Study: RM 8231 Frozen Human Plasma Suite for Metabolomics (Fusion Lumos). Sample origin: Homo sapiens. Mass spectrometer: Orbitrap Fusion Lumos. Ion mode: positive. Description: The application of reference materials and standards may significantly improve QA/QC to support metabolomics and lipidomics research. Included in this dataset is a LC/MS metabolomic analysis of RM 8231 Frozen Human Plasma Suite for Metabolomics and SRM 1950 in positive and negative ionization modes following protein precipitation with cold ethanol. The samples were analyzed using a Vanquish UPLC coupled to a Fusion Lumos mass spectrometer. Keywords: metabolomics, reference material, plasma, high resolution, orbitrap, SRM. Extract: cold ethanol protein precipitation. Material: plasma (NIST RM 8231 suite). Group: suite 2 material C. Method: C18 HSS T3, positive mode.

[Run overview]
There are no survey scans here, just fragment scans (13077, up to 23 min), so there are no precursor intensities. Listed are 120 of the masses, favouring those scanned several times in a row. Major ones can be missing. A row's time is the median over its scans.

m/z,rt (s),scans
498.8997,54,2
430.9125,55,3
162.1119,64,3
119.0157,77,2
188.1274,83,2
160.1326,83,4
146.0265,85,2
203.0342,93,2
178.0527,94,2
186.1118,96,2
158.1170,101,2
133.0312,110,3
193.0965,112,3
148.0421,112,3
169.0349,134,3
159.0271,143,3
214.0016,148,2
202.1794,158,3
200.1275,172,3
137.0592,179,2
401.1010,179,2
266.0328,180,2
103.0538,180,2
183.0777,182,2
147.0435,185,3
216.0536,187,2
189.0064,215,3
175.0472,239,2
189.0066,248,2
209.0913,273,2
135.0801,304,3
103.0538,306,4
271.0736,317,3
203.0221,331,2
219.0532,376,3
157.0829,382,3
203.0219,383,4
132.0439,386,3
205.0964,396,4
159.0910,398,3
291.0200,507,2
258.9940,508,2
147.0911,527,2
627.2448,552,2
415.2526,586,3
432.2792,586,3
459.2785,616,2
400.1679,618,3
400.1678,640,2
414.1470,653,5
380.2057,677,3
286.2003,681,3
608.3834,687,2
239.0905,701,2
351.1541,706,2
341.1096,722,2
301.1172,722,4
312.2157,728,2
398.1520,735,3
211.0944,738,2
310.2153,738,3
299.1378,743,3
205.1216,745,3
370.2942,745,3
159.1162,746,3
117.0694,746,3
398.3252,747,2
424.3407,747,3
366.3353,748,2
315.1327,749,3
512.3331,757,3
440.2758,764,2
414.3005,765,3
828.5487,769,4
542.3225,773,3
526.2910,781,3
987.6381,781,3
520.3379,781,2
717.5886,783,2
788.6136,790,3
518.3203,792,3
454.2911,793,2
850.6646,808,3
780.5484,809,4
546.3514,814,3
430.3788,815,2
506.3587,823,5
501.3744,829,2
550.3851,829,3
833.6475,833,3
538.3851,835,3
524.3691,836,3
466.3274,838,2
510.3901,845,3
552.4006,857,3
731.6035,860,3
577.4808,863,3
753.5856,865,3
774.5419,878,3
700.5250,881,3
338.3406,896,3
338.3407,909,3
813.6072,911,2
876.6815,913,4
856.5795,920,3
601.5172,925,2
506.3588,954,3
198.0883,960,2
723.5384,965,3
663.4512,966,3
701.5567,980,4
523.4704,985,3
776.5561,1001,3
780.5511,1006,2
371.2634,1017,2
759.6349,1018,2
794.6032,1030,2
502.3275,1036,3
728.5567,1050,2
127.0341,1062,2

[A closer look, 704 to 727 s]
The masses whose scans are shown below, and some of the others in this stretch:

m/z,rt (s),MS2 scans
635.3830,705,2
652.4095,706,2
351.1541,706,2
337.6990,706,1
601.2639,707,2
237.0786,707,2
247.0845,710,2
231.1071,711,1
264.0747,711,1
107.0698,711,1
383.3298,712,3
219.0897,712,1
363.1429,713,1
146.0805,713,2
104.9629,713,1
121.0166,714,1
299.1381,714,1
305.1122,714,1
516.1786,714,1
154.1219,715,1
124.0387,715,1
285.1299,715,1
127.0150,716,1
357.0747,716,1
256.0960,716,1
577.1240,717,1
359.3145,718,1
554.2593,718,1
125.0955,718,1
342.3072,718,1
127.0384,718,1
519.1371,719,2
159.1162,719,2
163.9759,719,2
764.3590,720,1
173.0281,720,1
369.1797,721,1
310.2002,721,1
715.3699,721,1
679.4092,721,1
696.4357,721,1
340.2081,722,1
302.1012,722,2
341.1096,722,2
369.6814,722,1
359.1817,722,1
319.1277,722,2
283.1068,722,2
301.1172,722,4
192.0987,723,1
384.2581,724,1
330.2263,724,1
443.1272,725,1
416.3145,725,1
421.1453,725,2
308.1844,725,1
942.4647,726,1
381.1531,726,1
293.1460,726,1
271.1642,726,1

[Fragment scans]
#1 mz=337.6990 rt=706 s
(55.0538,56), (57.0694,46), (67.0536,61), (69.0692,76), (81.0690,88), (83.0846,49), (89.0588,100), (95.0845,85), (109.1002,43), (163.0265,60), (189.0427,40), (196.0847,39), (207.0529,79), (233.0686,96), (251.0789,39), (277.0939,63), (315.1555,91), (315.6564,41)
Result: By mass alone: 109.1002 C8H13+, 95.0845 C7H11+, 89.0588 C4H9O2+, 83.0846 C6H11+, 81.0690 C6H9+, 69.0692 C5H9+, 67.0536 C5H7+, 57.0694 C4H9+, 55.0538 C4H7+. Possible markers: 89.0588 (polyethylene glycol unit).

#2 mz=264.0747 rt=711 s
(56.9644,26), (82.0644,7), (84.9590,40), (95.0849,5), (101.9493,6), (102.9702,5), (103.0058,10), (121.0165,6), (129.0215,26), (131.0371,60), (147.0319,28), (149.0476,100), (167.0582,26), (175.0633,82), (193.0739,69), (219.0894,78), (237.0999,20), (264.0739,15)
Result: Reads as calcium adduct ion (CaC8H18NO6+).

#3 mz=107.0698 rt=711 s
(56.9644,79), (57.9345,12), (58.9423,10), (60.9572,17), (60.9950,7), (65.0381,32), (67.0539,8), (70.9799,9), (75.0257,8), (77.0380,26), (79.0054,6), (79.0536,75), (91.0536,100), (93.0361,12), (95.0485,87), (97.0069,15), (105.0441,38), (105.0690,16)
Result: Best ion formula, uncertain: C4H11O3+. The call may need more than this one scan. Some main peaks are unassigned, so the spectrum may be mixed.

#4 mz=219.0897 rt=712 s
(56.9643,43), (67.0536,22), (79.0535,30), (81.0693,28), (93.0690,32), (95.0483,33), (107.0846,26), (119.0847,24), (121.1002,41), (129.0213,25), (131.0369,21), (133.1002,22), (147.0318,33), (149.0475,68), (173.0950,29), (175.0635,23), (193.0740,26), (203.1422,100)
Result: By mass alone: 107.0846 C8H11+, 95.0483 C6H7O+, 93.0690 C7H9+, 81.0693 C6H9+, 79.0535 C6H7+, 67.0536 C5H7+.

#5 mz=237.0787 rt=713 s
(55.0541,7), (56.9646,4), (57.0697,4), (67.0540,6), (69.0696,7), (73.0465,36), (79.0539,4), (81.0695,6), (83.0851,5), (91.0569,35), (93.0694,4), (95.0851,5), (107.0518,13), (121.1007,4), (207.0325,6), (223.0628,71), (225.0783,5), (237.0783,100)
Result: Likely siloxane background ion.

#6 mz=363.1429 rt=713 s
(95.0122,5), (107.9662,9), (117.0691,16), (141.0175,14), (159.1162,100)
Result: Best ion formula, uncertain: C19H23O7+.
Assigned peaks: 159.1162 C12H15+; 141.0175 C6H5O4+; 117.0691 C9H9+; 95.0122 C5H3O2+

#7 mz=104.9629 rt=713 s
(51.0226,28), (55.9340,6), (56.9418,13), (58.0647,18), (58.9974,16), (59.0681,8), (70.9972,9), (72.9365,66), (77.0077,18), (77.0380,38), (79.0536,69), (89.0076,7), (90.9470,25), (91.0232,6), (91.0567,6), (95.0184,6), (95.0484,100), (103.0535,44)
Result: Reads as iron adduct ion (FeCH5O2+). This scan alone may not settle the call.

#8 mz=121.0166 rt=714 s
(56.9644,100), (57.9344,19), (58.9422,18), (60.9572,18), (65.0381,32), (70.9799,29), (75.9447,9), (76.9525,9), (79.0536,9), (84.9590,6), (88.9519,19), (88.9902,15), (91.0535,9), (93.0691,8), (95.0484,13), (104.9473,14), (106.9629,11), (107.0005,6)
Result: Likely inorganic or metal-containing ion.

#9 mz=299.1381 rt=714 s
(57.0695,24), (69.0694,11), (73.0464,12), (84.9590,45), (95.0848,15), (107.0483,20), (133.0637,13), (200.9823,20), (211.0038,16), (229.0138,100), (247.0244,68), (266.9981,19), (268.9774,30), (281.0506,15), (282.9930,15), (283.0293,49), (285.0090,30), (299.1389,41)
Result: Best ion formula, uncertain: C17H19N2O3+. The call may need more than this one scan. Some main peaks are unassigned, so the spectrum may be mixed.

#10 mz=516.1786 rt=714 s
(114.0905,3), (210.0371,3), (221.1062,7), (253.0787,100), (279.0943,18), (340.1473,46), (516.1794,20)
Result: Likely formula C25H29N3O7S ([M+H]+, ion C25H30N3O7S+).

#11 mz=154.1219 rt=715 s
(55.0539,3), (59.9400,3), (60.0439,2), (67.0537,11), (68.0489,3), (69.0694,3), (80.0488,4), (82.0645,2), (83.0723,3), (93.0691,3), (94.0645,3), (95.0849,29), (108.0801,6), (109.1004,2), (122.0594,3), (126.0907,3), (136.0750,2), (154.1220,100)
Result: Likely formula C9H15NO ([M+H]+, ion C9H16NO+).
Ranked candidates: gabapentin, NCC1(CC(=O)O)CCCCC1 as [M+H-H2O]+ 0.09; Gabapentin-lactam, O=C1CC2(CCCCC2)CN1 as [M+H]+ 0.06; not listed 0.85
Assigned peaks: 154.1220 C9H16NO+ precursor; 126.0907 C7H12NO+; 109.1004 C8H13+; 108.0801 C7H10N+; 95.0849 C7H11+; 94.0645 C6H8N+; 93.0691 C7H9+; 82.0645 C5H8N+; 80.0488 C5H6N+; 69.0694 C5H9+; 68.0489 C4H6N+; 67.0537 C5H7+; 60.0439 C2H6NO+; 55.0539 C4H7+

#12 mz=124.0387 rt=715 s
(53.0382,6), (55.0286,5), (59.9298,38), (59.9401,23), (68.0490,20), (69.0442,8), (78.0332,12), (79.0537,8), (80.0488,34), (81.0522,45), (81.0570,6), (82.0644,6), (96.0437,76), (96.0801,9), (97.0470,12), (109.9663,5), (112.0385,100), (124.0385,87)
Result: Likely formula C6H5NO2 ([M+H]+, ion C6H6NO2+).
Ranked candidates for C6H5NO2 [M+H]+: nicotinic acid, O=C(O)c1cccnc1 0.22; 5-hydroxypyridine-2-carbaldehyde, O=Cc1ccc(O)cn1 0.11; not listed 0.67
Assigned peaks: 124.0385 C6H6NO2+ precursor; 96.0437 C5H6NO+; 80.0488 C5H6N+; 78.0332 C5H4N+; 68.0490 C4H6N+; 53.0382 C4H5+

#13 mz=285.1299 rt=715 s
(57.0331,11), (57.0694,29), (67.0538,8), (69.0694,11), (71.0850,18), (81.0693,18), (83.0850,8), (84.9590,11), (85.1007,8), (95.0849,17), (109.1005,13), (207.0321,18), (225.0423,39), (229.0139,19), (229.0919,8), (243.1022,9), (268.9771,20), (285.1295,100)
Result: By mass alone: 109.1005 C8H13+, 95.0849 C7H11+, 85.1007 C6H13+, 83.0850 C6H11+, 81.0693 C6H9+, 71.0850 C5H11+, 69.0694 C5H9+, 67.0538 C5H7+, 57.0694 C4H9+, 57.0331 C3H5O+.

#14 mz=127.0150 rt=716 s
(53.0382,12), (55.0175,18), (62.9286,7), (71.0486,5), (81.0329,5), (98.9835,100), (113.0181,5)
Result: [M+H]+ of C2H7O4P, probably Ethyl dihydrogen phosphate, CCOP(=O)(O)O. Class: Organic phosphoric acids and derivatives.
Ranked candidates for C2H7O4P [M+H]+: Ethyl dihydrogen phosphate, CCOP(=O)(O)O 0.71; CCOO[PH](=O)O (in silico) 0.03; not listed 0.26
Assigned peaks: 98.9835 H4O4P+

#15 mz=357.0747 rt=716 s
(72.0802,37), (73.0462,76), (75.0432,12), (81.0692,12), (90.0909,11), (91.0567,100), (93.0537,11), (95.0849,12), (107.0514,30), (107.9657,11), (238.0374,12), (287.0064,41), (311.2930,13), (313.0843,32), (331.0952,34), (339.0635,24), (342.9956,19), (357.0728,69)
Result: Neutral losses: H2O to 339.0635, CO2 to 313.0843. By mass alone: 95.0849 C7H11+, 93.0537 C3H9O3+, 90.0909 C4H12NO+, 81.0692 C6H9+, 75.0432 C3H7O2+, 72.0802 C4H10N+.

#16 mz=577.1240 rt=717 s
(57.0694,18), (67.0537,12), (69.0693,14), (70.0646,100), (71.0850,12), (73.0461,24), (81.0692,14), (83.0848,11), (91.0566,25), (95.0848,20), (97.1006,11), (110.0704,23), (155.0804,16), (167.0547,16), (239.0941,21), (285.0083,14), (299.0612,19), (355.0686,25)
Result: By mass alone: 167.0547 C6H7N4O2+, 155.0804 C7H11N2O2+, 110.0704 C5H8N3+, 97.1006 C7H13+, 95.0848 C7H11+, 83.0848 C6H11+, 81.0692 C6H9+, 71.0850 C5H11+, 70.0646 C4H8N+, 69.0693 C5H9+, 67.0537 C5H7+, 57.0694 C4H9+. Possible markers: 110.0704 (histidine immonium), 70.0646 (proline immonium).

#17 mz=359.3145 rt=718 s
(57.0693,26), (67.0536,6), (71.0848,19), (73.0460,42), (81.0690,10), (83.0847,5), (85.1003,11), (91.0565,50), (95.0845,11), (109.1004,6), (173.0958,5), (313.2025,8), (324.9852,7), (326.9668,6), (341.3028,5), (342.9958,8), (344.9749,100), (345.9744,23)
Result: Ion formula C21H43O4+; adduct and structure open. Some main peaks are unassigned, so the spectrum may be mixed.

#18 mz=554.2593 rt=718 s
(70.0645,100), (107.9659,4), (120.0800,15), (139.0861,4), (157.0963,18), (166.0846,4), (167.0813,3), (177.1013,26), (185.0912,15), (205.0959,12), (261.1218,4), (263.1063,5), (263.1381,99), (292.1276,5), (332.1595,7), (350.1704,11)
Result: [M+H]+ of C28H35N5O7; probably NCC(=O)NC(Cc1ccccc1)C(=O)NC(CO)C(=O)N1CCCC1C(=O)NC(Cc1ccccc1)C(=O)O or a near isomer. Class: Polypeptides.
Assigned peaks: 292.1276 C14H18N3O4+; 263.1381 C14H19N2O3+; 205.0959 C11H13N2O2+; 185.0912 C8H13N2O3+; 177.1013 C10H13N2O+; 166.0846 C9H12NO2+; 157.0963 C7H13N2O2+; 120.0800 C8H10N+; 70.0645 C4H8N+

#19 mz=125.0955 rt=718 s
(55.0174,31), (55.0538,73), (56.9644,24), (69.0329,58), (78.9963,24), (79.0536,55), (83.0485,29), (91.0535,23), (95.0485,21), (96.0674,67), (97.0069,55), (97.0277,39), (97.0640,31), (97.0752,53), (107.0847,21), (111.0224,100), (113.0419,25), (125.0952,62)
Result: Likely formula C8H12O ([M+H]+, ion C8H13O+).

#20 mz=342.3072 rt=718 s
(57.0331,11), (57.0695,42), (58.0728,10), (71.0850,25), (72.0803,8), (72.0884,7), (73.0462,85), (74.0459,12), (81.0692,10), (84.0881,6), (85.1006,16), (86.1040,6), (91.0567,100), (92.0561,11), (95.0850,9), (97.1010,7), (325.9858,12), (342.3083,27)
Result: Ion formula C21H41O3+; adduct and structure open. The selected precursor is its M+1 isotope peak.

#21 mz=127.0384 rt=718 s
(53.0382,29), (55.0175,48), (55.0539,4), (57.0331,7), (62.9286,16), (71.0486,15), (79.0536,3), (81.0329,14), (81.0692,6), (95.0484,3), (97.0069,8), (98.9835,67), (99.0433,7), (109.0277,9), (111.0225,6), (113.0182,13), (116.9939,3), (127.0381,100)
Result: Ion formula C6H7O3+; adduct and structure open.
Assigned peaks: 127.0381 C6H7O3+ precursor; 109.0277 C6H5O2+; 99.0433 C5H7O2+; 81.0329 C5H5O+; 71.0486 C4H7O+; 57.0331 C3H5O+; 55.0539 C4H7+; 55.0175 C3H3O+; 53.0382 C4H5+

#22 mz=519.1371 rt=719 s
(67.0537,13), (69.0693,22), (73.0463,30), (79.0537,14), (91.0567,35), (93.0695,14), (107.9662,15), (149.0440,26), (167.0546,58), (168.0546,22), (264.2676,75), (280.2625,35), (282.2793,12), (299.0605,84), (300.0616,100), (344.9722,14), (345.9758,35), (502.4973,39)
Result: Likely siloxane background ion. This scan alone may not settle the call.

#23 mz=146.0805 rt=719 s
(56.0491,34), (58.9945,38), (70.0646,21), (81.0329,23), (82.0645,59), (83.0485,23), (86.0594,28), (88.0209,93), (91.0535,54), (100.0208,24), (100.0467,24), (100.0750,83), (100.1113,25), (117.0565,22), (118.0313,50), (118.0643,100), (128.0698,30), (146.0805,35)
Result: Best ion formula, uncertain: C6H12NO3+.

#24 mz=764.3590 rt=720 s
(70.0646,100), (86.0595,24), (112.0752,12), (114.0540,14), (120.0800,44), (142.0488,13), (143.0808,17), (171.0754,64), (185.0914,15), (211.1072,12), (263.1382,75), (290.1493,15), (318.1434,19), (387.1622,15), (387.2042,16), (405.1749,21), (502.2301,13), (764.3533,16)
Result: By mass alone: 171.0754 C7H11N2O3+, 143.0808 C6H11N2O2+, 142.0488 C6H8NO3+, 120.0800 C8H10N+, 114.0540 C5H8NO2+, 112.0752 C6H10NO+, 86.0595 C4H8NO+, 70.0646 C4H8N+. Possible markers: 120.0800 (phenylalanine immonium), 70.0646 (proline immonium).

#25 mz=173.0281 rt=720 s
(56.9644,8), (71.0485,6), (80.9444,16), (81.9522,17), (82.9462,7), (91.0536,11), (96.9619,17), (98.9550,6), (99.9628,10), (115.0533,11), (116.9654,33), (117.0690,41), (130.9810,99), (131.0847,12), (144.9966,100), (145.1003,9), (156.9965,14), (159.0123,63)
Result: Likely inorganic or metal-containing ion. This scan alone may not settle the call.

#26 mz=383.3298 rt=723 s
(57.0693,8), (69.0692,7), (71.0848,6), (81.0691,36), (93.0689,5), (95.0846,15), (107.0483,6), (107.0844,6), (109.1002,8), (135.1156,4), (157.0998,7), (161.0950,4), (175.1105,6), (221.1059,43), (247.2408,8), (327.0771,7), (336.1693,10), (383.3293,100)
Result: Ion formula C27H43O+; adduct and structure open. Class: Steroids and steroid derivatives.
Ranked candidates for C27H42O [M+H]+: 3,5-cholestadien-7-one, CC(C)CCCC(C)C1CCC2C3C(=O)C=C4C=CCCC4(C)C3CCC12C 0.20; CC(C)CCCC(C)C1CCC2C3=CC=C4CC(=O)CCC4(C)C3CCC21C 0.15; CC(C)CCCC(C)C1CCC2C3C(C=O)=C4C=CCCC4(C)C3CCC12C 0.03; not listed 0.62
Assigned peaks: 383.3293 C27H43O+ precursor; 247.2408 C18H31+; 175.1105 C12H15O+; 161.0950 C11H13O+; 157.0998 C12H13+; 135.1156 C10H15+; 109.1002 C8H13+; 107.0844 C8H11+; 107.0483 C7H7O+; 95.0846 C7H11+; 93.0689 C7H9+; 81.0691 C6H9+; 71.0848 C5H11+; 69.0692 C5H9+; 57.0693 C4H9+

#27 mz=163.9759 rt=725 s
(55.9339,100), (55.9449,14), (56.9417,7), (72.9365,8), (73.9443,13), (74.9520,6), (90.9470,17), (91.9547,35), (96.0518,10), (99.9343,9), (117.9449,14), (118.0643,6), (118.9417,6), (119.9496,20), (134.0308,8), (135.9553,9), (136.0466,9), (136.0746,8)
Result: Likely inorganic or metal-containing ion.

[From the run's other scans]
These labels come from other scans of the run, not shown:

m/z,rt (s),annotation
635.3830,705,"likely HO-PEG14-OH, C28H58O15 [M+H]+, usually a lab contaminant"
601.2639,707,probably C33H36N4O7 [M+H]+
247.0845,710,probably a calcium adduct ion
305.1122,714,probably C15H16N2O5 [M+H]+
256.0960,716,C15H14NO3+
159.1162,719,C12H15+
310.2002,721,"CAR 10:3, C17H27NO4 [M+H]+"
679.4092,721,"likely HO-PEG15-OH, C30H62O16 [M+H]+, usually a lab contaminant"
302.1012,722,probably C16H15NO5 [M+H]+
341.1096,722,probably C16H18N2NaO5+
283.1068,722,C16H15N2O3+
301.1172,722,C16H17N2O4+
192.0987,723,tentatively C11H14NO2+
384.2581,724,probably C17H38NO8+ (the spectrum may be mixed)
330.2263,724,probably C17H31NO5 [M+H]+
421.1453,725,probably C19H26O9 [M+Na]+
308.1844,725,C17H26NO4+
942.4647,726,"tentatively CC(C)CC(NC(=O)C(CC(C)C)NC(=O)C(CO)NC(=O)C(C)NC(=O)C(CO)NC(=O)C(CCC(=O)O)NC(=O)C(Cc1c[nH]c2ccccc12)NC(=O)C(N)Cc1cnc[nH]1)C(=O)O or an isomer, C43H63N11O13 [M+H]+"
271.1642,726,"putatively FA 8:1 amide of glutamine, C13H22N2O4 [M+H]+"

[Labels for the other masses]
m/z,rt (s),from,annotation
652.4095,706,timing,"probably [M+NH4]+ of the molecule that gives 635.3830 (likely HO-PEG14-OH), usually a lab contaminant"
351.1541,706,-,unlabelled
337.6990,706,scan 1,unlabelled
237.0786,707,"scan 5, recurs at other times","probably a siloxane background ion (perhaps background, or a peak's tail)"
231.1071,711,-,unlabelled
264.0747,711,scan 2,probably a calcium adduct ion
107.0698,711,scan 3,tentatively C4H11O3+ (the spectrum may be mixed)
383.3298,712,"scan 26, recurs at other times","C27H43O+ (perhaps background, or a peak's tail)"
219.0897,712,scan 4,unlabelled
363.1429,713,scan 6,tentatively C19H23O7+
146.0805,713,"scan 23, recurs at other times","tentatively C6H12NO3+ (perhaps background, or a peak's tail)"
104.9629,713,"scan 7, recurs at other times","probably an iron adduct ion (perhaps background, or a peak's tail)"
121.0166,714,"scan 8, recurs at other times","probably an inorganic or metal-containing ion (perhaps background, or a peak's tail)"
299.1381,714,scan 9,tentatively C17H19N2O3+ (the spectrum may be mixed)
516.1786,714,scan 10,probably C25H29N3O7S [M+H]+
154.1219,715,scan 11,probably C9H15NO [M+H]+
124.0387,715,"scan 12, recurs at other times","probably C6H5NO2 [M+H]+ (perhaps background, or a peak's tail)"
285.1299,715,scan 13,unlabelled
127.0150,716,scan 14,"likely Ethyl dihydrogen phosphate, C2H7O4P [M+H]+"
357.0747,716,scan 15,unlabelled
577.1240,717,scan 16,unlabelled
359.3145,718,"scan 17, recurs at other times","probably C21H43O4+ (the spectrum may be mixed) (perhaps background, or a peak's tail)"
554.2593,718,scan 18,"likely NCC(=O)NC(Cc1ccccc1)C(=O)NC(CO)C(=O)N1CCCC1C(=O)NC(Cc1ccccc1)C(=O)O or an isomer, C28H35N5O7 [M+H]+"
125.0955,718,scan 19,probably C8H12O [M+H]+
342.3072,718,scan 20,perhaps an isotope peak of C21H41O3+
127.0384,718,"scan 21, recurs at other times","C6H7O3+ (perhaps background, or a peak's tail)"
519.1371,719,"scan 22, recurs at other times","probably a siloxane background ion (perhaps background, or a peak's tail)"
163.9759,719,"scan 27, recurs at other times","probably an inorganic or metal-containing ion (perhaps background, or a peak's tail)"
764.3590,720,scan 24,unlabelled
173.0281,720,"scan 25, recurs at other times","probably an inorganic or metal-containing ion (perhaps background, or a peak's tail)"
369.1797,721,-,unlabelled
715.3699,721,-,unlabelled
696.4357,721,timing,"probably [M+NH4]+ of the molecule that gives 679.4092 (likely HO-PEG15-OH), usually a lab contaminant"
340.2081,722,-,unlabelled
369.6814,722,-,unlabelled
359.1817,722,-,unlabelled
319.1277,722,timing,probably [M+NH4]+ of the molecule that gives 302.1012 (C16H15NO5)
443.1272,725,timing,probably [M+2Na-H]+ of the molecule that gives 421.1453 (C19H26O9)
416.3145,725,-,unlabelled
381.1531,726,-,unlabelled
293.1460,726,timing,probably [M+Na]+ of the molecule that gives 271.1642 (putatively FA 8:1 amide of glutamine)

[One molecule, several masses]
- At 705 s, 2 masses probably come from one molecule, likely HO-PEG14-OH (C28H58O15), usually a lab contaminant: 635.3830 [M+H]+ and 652.4095 [M+NH4]+.
- At 721 s, 2 masses probably come from one molecule, likely HO-PEG15-OH (C30H62O16), usually a lab contaminant: 679.4092 [M+H]+ and 696.4357 [M+NH4]+.
- At 722 s, 2 masses probably come from one molecule, C16H15NO5: 302.1012 [M+H]+ and 319.1277 [M+NH4]+.
- At 725 s, 2 masses probably come from one molecule, C19H26O9: 421.1453 [M+Na]+ and 443.1272 [M+2Na-H]+.
- At 726 s, 2 masses probably come from one molecule, putatively FA 8:1 amide of glutamine (C13H22N2O4): 271.1642 [M+H]+ and 293.1460 [M+Na]+.